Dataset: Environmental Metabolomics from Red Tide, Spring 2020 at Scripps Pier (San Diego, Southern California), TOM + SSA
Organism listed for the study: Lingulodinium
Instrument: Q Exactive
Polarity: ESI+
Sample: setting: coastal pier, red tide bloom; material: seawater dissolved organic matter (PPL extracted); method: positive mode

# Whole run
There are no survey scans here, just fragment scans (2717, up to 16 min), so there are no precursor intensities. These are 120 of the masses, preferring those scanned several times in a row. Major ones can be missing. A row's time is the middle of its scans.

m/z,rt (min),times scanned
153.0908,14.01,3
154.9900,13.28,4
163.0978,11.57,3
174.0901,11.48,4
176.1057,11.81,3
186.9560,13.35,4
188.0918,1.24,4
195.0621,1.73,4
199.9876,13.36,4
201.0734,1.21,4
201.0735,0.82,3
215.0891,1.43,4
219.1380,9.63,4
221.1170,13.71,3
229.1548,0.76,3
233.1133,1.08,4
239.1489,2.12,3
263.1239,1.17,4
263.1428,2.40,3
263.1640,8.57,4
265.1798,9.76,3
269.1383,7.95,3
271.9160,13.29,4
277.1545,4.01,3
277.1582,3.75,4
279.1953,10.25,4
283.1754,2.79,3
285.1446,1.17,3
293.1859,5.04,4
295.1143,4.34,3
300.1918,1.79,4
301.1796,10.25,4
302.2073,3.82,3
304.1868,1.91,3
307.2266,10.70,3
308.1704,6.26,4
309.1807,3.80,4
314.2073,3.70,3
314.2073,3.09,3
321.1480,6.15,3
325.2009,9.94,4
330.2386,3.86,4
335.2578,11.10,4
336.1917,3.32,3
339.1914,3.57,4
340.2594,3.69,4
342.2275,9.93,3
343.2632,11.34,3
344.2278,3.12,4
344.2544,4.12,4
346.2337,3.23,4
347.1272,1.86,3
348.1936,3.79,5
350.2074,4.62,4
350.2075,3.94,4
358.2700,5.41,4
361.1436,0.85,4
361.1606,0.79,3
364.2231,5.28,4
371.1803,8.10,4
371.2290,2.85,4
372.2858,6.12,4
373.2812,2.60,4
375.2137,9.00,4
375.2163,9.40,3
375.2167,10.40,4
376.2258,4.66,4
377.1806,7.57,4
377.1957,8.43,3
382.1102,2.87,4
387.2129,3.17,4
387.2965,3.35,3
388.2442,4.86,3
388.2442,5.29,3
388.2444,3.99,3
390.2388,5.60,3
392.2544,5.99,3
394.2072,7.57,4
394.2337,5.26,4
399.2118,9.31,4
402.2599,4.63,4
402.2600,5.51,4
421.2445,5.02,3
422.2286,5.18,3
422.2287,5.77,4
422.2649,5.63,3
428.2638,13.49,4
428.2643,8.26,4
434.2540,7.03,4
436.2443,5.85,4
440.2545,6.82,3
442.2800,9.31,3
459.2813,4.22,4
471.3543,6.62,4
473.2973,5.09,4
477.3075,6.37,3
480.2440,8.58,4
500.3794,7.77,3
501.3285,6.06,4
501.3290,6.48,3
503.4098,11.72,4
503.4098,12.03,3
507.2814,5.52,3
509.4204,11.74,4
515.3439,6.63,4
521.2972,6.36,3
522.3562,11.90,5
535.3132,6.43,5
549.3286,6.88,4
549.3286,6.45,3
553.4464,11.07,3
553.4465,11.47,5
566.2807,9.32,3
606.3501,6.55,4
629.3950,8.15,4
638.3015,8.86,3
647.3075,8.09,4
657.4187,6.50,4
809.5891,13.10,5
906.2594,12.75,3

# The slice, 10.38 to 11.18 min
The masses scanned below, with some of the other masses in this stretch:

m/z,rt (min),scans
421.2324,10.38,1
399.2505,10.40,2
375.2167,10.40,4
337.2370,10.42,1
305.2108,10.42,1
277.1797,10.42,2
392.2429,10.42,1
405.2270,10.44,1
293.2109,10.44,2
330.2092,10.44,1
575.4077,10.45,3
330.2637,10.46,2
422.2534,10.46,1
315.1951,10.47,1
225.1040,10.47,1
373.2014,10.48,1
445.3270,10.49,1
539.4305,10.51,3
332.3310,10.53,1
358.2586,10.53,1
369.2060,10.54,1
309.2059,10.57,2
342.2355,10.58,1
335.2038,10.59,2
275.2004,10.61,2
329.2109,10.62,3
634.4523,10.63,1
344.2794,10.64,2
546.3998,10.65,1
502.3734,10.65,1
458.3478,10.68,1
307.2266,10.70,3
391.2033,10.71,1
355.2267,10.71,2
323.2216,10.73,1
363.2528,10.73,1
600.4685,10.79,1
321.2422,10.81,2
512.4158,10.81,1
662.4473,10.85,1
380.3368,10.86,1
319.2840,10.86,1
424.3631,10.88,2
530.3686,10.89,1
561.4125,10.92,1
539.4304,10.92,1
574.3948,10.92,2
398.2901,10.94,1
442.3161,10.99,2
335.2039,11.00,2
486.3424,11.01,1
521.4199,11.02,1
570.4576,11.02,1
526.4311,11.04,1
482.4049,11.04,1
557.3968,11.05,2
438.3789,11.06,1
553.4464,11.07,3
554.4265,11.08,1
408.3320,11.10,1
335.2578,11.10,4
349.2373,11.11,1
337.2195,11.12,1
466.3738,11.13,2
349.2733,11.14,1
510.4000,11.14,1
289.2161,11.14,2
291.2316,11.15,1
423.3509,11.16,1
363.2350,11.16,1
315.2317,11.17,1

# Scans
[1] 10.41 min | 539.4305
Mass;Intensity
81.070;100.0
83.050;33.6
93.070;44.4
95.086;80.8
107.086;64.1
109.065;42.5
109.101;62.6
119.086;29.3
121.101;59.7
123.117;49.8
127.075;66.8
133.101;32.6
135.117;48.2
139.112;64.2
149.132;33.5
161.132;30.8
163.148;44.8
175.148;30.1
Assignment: Formula only (level 4): C32H58O6, [M+H]+.

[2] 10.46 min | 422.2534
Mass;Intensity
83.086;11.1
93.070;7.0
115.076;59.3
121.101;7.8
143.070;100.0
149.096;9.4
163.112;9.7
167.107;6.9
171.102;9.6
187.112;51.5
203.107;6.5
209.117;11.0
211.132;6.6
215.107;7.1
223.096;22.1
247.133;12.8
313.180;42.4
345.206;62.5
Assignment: Ion formula C23H36NO6+; adduct and structure open.

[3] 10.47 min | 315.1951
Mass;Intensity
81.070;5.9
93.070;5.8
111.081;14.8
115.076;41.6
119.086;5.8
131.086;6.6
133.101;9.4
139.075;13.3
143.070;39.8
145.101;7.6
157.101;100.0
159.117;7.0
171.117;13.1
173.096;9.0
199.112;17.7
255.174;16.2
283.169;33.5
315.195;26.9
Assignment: Ion formula C20H27O3+; adduct and structure open.

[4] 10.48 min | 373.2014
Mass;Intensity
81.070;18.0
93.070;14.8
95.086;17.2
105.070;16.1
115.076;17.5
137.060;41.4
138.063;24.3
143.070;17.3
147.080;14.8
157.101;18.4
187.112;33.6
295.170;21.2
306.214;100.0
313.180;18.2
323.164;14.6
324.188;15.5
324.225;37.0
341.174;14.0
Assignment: Mass differences fit C2H4O2 to 313.180. Ion formula C22H29O5+; adduct and structure open.

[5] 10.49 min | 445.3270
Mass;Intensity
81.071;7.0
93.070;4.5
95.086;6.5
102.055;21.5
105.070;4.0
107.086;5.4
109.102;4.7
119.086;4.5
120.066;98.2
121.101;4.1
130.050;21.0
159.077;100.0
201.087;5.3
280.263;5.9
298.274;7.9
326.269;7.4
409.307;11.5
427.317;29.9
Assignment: Likely formula C23H44N2O6 ([M+H]+, ion C23H45N2O6+). Class: Carboxylic acids and derivatives.

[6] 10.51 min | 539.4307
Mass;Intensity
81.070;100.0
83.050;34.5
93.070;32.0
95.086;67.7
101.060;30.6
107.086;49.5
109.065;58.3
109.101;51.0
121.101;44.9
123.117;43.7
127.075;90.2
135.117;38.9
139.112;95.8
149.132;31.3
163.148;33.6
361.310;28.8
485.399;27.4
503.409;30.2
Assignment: Ion formula probably C32H59O6+. This ion alone may not settle the call.

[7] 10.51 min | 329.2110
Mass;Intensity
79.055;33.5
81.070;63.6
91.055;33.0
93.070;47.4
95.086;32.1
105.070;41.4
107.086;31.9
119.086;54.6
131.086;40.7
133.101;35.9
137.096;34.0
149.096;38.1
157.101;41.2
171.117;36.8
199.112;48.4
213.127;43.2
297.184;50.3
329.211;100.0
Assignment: Ion formula C21H29O3+; adduct and structure open.

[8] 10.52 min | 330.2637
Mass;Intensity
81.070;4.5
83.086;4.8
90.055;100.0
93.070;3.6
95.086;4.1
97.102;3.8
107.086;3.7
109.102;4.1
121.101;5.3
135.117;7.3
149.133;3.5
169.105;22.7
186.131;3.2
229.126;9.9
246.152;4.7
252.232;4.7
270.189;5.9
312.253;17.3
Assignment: Likely formula C18H35NO4 ([M+H]+, ion C18H36NO4+). Class: Carboxylic acids and derivatives.

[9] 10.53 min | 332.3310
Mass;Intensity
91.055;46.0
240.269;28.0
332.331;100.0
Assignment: Benzyl-dimethyl-tetradecylammonium, CCCCCCCCCCCCCC[N+](C)(C)Cc1ccccc1 or a close isomer (C23H42N, [M]+).
Candidates for C23H42N [M]+, with the chance of each:
- Benzyl-dimethyl-tetradecylammonium, CCCCCCCCCCCCCC[N+](C)(C)Cc1ccccc1 (0.49)
- something else (0.51)

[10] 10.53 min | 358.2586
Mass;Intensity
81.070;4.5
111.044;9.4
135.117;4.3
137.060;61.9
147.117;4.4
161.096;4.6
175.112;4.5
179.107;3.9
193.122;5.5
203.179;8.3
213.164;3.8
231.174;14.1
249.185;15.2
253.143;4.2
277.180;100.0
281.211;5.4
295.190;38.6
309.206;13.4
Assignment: Ion formula probably C19H36NO5+.
Candidates for C19H32O5 [M+NH4]+, with the chance of each:
- COC(=O)CCCCCCCCCCC1(OC)OC(=O)C(C)=C1C (0.39)
- something else (0.61)

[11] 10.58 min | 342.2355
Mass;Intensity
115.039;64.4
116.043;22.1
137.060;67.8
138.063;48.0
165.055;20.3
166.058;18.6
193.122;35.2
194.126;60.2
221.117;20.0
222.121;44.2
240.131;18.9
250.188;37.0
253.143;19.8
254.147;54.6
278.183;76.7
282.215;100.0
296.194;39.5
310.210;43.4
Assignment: Mass differences fit CH4O to 310.210, C2H6O to 296.194, C2H4O2 to 282.215. Low-mass fragments fit 115.039 C5H7O3+.

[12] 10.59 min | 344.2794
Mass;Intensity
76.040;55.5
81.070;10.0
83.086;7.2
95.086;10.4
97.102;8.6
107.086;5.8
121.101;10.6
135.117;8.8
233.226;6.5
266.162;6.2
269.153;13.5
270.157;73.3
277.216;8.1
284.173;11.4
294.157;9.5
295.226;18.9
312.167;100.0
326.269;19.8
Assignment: Mass differences fit H2O to 326.269. Ion formula C19H38NO4+; adduct and structure open. Much of the strong signal is not assigned to this ion.

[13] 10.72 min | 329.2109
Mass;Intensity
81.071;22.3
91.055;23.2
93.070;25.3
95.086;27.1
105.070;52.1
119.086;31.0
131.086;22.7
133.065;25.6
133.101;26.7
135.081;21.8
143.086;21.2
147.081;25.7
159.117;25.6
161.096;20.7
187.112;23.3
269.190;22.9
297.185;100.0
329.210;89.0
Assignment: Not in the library, but it fragments like 4-Androsten-11beta-ol-3,17-dione (CC12CC(O)C3C(CCC4=CC(=O)CCC43C)C1CCC2=O) offset by +26.0157 = +C2H2. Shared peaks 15, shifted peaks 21. Ion C21H29O3+, neutral C21H28O3. Treat the relationship as a lead only.

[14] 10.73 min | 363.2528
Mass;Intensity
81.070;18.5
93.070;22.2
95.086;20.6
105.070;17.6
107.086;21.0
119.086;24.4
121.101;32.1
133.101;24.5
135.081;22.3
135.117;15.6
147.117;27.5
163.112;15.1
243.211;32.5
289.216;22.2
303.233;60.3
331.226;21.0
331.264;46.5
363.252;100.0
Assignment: Ion formula C22H35O4+; adduct and structure open.

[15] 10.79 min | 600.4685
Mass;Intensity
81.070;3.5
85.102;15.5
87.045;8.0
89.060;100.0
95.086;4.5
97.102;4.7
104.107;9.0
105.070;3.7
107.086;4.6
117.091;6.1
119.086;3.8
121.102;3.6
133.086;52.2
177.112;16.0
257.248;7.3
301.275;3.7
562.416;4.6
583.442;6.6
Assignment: Ion formula C30H66NO10+; adduct and structure open.

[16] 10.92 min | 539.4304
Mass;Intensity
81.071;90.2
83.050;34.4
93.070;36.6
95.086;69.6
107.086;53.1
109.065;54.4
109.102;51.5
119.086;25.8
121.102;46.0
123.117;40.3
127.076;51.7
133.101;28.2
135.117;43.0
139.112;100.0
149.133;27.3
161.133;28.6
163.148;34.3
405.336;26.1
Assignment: Ion formula probably C32H59O6+. This ion alone may not settle the call.

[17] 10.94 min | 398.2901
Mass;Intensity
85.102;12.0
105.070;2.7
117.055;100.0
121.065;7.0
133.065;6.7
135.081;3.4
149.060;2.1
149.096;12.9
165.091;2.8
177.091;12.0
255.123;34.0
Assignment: Ion formula C22H40NO5+; adduct and structure open. Class: Phenol ethers.

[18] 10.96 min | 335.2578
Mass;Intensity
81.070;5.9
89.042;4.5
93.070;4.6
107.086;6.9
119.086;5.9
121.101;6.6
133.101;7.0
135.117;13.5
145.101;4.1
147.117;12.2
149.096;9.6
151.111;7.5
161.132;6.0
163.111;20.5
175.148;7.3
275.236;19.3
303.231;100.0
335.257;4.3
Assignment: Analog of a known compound (CC1=C(CCC(C)CC(=O)O)C2(C)CCCC(C)(C)C2C(=O)C1); mass difference +14.0157, +CH2. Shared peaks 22, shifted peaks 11. Likely C21H34O3, observed as [M+H]+. The scaffold is a hypothesis.

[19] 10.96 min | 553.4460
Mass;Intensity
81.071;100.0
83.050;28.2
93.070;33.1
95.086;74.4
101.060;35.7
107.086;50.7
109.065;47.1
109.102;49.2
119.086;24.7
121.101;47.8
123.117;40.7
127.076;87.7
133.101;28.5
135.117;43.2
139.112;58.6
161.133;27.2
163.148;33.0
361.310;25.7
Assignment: Formula C33H60O6 ([M+H]+), rings plus double bonds: 4. No structure assigned.

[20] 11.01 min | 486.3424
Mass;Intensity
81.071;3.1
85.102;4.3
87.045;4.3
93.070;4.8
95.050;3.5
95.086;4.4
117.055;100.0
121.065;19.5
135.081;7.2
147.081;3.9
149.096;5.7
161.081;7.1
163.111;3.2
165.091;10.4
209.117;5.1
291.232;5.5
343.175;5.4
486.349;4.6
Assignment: Tentatively CCCCCCCCCc1ccc(OCCOCCOCCOCCOCC(=O)OC)cc1 or a related isomer (C26H44O7, [M+NH4]+).

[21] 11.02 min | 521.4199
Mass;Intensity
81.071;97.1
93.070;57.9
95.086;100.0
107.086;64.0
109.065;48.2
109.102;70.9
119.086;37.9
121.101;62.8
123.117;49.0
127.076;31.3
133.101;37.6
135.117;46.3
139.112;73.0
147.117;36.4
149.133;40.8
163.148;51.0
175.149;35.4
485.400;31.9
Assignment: Mass differences fit 2 H2O to 485.400. Likely formula C32H56O5 ([M+H]+, ion C32H57O5+).

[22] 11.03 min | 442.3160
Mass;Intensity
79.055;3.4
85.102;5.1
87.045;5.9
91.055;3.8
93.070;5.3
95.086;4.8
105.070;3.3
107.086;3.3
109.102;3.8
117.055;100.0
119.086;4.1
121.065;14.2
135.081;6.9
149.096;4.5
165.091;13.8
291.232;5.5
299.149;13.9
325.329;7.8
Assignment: Tentatively CCCCCCCCCc1ccc(OCCOCCOCCOCC(=O)OC)cc1 or a related isomer (C24H40O6, [M+NH4]+).
Candidates for C24H40O6 [M+NH4]+, with the chance of each:
- CCCCCCCCCc1ccc(OCCOCCOCCOCC(=O)OC)cc1 (0.17)
- something else (0.83)

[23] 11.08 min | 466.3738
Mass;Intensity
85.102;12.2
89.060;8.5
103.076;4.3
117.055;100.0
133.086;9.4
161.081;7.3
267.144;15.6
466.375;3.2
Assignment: Tentatively CCCCCCCCCCCCCOCCOCCOCCOCCOCC(=O)OC or a related isomer (C24H48O7, [M+NH4]+). Class: Carboxylic acids and derivatives.

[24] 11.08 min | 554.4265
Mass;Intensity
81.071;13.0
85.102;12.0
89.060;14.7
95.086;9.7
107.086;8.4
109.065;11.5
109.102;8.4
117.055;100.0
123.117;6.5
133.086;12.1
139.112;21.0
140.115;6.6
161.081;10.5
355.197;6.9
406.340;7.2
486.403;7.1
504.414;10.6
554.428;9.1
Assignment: Likely formula C28H56O9 ([M+NH4]+, ion C28H60NO9+). This scan alone may not settle the call.
Candidates for C28H56O9 [M+NH4]+, with the chance of each:
- CCCCCCCCCCCCCOCCOCCOCCOCCOCCOCCOCC(=O)OC (0.51)
- something else (0.49)

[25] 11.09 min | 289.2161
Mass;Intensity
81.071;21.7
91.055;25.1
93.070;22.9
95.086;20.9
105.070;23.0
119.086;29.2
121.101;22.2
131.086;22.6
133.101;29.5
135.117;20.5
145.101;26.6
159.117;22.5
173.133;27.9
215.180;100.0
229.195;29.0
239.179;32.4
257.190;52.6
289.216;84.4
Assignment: Ion formula C19H29O2+; adduct and structure open.

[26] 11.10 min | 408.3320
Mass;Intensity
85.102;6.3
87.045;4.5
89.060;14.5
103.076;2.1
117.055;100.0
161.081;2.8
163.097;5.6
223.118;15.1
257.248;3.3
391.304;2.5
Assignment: Likely methyl 2-[2-[2-(2-dodecoxyethoxy)ethoxy]ethoxy]acetate, CCCCCCCCCCCCOCCOCCOCCOCC(=O)OC or a close isomer (C21H42O6, [M+NH4]+). Class: Carboxylic acids and derivatives.

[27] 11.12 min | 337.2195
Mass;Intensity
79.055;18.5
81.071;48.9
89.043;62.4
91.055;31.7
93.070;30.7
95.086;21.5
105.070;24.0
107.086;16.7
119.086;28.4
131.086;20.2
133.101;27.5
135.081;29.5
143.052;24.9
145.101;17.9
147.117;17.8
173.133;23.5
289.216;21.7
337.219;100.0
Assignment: Mass differences fit CH4S to 289.216. Low-mass fragments fit 135.081 C9H11O+, 119.086 C9H11+, 93.070 C7H9+, 91.055 C7H7+, 81.071 C6H9+. Possible markers: 91.055 (benzyl or tropylium). Ranked ion formulas (unconfirmed): C20H33O2S+, score 0.86. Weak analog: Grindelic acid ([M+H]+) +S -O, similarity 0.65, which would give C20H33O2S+.

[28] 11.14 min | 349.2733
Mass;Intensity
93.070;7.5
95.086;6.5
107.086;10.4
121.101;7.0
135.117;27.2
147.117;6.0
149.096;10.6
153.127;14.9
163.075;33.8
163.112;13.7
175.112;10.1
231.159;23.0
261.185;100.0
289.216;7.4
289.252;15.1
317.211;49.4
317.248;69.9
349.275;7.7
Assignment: Ion formula C22H37O3+; adduct and structure open.

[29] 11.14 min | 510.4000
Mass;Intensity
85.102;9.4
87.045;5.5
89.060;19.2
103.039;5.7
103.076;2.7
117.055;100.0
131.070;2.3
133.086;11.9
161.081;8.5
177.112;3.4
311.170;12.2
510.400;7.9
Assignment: Tentatively CCCCCCCCCCCCCOCCOCCOCCOCCOCCOCC(=O)OC or a related isomer (C26H52O8, [M+NH4]+).

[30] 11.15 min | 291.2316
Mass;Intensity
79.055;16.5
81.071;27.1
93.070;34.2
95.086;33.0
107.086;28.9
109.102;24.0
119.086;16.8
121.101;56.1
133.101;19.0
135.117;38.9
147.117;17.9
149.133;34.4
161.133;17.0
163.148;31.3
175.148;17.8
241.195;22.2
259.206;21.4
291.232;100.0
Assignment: Ion formula C19H31O2+; adduct and structure open.

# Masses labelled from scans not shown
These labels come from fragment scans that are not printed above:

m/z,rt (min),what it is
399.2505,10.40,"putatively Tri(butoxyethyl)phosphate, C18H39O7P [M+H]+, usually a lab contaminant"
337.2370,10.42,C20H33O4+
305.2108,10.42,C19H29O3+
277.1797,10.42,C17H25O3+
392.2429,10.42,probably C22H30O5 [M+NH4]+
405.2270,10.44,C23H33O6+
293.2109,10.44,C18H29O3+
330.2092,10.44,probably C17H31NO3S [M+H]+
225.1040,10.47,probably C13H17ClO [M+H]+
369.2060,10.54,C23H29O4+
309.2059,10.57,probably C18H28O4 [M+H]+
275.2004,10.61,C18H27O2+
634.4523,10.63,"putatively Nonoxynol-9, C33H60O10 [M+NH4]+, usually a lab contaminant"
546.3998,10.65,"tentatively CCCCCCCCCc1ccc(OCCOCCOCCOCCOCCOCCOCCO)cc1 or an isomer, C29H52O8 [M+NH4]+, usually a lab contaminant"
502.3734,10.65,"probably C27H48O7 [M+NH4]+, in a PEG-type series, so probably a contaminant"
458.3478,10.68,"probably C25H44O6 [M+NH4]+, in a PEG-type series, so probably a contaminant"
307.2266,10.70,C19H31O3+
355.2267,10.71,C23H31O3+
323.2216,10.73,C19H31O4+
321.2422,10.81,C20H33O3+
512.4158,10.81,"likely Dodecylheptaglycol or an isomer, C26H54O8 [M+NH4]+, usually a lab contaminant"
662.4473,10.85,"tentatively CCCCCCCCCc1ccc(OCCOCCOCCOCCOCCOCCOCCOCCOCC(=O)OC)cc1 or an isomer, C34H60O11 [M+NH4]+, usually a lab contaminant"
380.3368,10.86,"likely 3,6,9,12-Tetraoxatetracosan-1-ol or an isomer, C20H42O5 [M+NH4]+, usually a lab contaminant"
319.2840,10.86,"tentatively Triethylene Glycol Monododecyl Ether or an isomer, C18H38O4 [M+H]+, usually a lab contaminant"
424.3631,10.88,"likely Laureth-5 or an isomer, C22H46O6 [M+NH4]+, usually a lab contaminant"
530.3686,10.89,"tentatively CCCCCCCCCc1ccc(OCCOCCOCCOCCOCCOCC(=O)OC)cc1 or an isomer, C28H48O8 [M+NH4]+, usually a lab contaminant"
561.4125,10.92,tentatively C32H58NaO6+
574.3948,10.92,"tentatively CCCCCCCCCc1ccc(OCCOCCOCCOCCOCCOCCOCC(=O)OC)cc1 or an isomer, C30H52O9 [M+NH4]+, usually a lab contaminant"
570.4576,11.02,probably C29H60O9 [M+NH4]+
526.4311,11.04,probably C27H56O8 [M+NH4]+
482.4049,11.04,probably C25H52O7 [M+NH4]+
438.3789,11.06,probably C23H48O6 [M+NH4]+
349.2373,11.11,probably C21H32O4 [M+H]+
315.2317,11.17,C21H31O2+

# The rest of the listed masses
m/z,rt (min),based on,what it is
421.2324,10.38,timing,"probably [M+Na]+ of the molecule that gives 399.2505 (putatively Tri(butoxyethyl)phosphate), usually a lab contaminant"
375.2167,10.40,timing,probably [M+H]+ of the molecule that gives 392.2429 (C22H30O5)
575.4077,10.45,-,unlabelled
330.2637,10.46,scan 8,probably C18H35NO4 [M+H]+
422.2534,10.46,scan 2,C23H36NO6+
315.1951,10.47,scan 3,C20H27O3+
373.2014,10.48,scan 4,C22H29O5+
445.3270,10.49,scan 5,probably C23H44N2O6 [M+H]+
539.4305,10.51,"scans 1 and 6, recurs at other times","probably C32H58O6 [M+H]+ (perhaps background, or a peak's tail)"
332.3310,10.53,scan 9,"Benzyl-dimethyl-tetradecylammonium or an isomer, C23H42N [M]+, usually a lab contaminant"
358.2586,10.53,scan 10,tentatively C19H36NO5+
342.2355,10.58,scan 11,unlabelled
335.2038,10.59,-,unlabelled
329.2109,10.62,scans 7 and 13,C21H29O3+
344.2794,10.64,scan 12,probably C19H38NO4+ (the spectrum may be mixed)
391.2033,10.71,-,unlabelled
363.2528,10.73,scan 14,C22H35O4+
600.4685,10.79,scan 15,"C30H66NO10+, in a PEG-type series, so probably a contaminant"
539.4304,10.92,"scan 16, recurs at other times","tentatively C32H59O6+ (perhaps background, or a peak's tail)"
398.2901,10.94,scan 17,"C22H40NO5+, in a PEG-type series, so probably a contaminant"
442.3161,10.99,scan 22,"tentatively CCCCCCCCCc1ccc(OCCOCCOCCOCC(=O)OC)cc1 or an isomer, C24H40O6 [M+NH4]+, usually a lab contaminant"
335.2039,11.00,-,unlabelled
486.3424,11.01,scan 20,"tentatively CCCCCCCCCc1ccc(OCCOCCOCCOCCOCC(=O)OC)cc1 or an isomer, C26H44O7 [M+NH4]+, usually a lab contaminant"
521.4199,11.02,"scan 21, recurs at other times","probably C32H56O5 [M+H]+ (perhaps background, or a peak's tail)"
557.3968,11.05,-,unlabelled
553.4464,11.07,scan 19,probably C33H60O6 [M+H]+
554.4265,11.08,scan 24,probably C28H56O9 [M+NH4]+
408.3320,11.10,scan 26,"likely methyl 2-[2-[2-(2-dodecoxyethoxy)ethoxy]ethoxy]acetate or an isomer, C21H42O6 [M+NH4]+, usually a lab contaminant"
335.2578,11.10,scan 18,probably C21H34O3 [M+H]+
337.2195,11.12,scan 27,unlabelled
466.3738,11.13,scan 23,"tentatively CCCCCCCCCCCCCOCCOCCOCCOCCOCC(=O)OC or an isomer, C24H48O7 [M+NH4]+, usually a lab contaminant"
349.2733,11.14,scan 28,C22H37O3+
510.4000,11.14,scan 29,"tentatively CCCCCCCCCCCCCOCCOCCOCCOCCOCCOCC(=O)OC or an isomer, C26H52O8 [M+NH4]+, usually a lab contaminant"
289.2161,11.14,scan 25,C19H29O2+
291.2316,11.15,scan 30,C19H31O2+
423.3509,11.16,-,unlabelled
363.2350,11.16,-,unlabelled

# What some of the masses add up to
- At 10.40 min, 2 masses probably come from one molecule, putatively Tri(butoxyethyl)phosphate (C18H39O7P), usually a lab contaminant: 399.2505 [M+H]+ and 421.2324 [M+Na]+.
- At 10.42 min, 2 masses probably come from one molecule, C22H30O5: 392.2429 [M+NH4]+ and 375.2167 [M+H]+.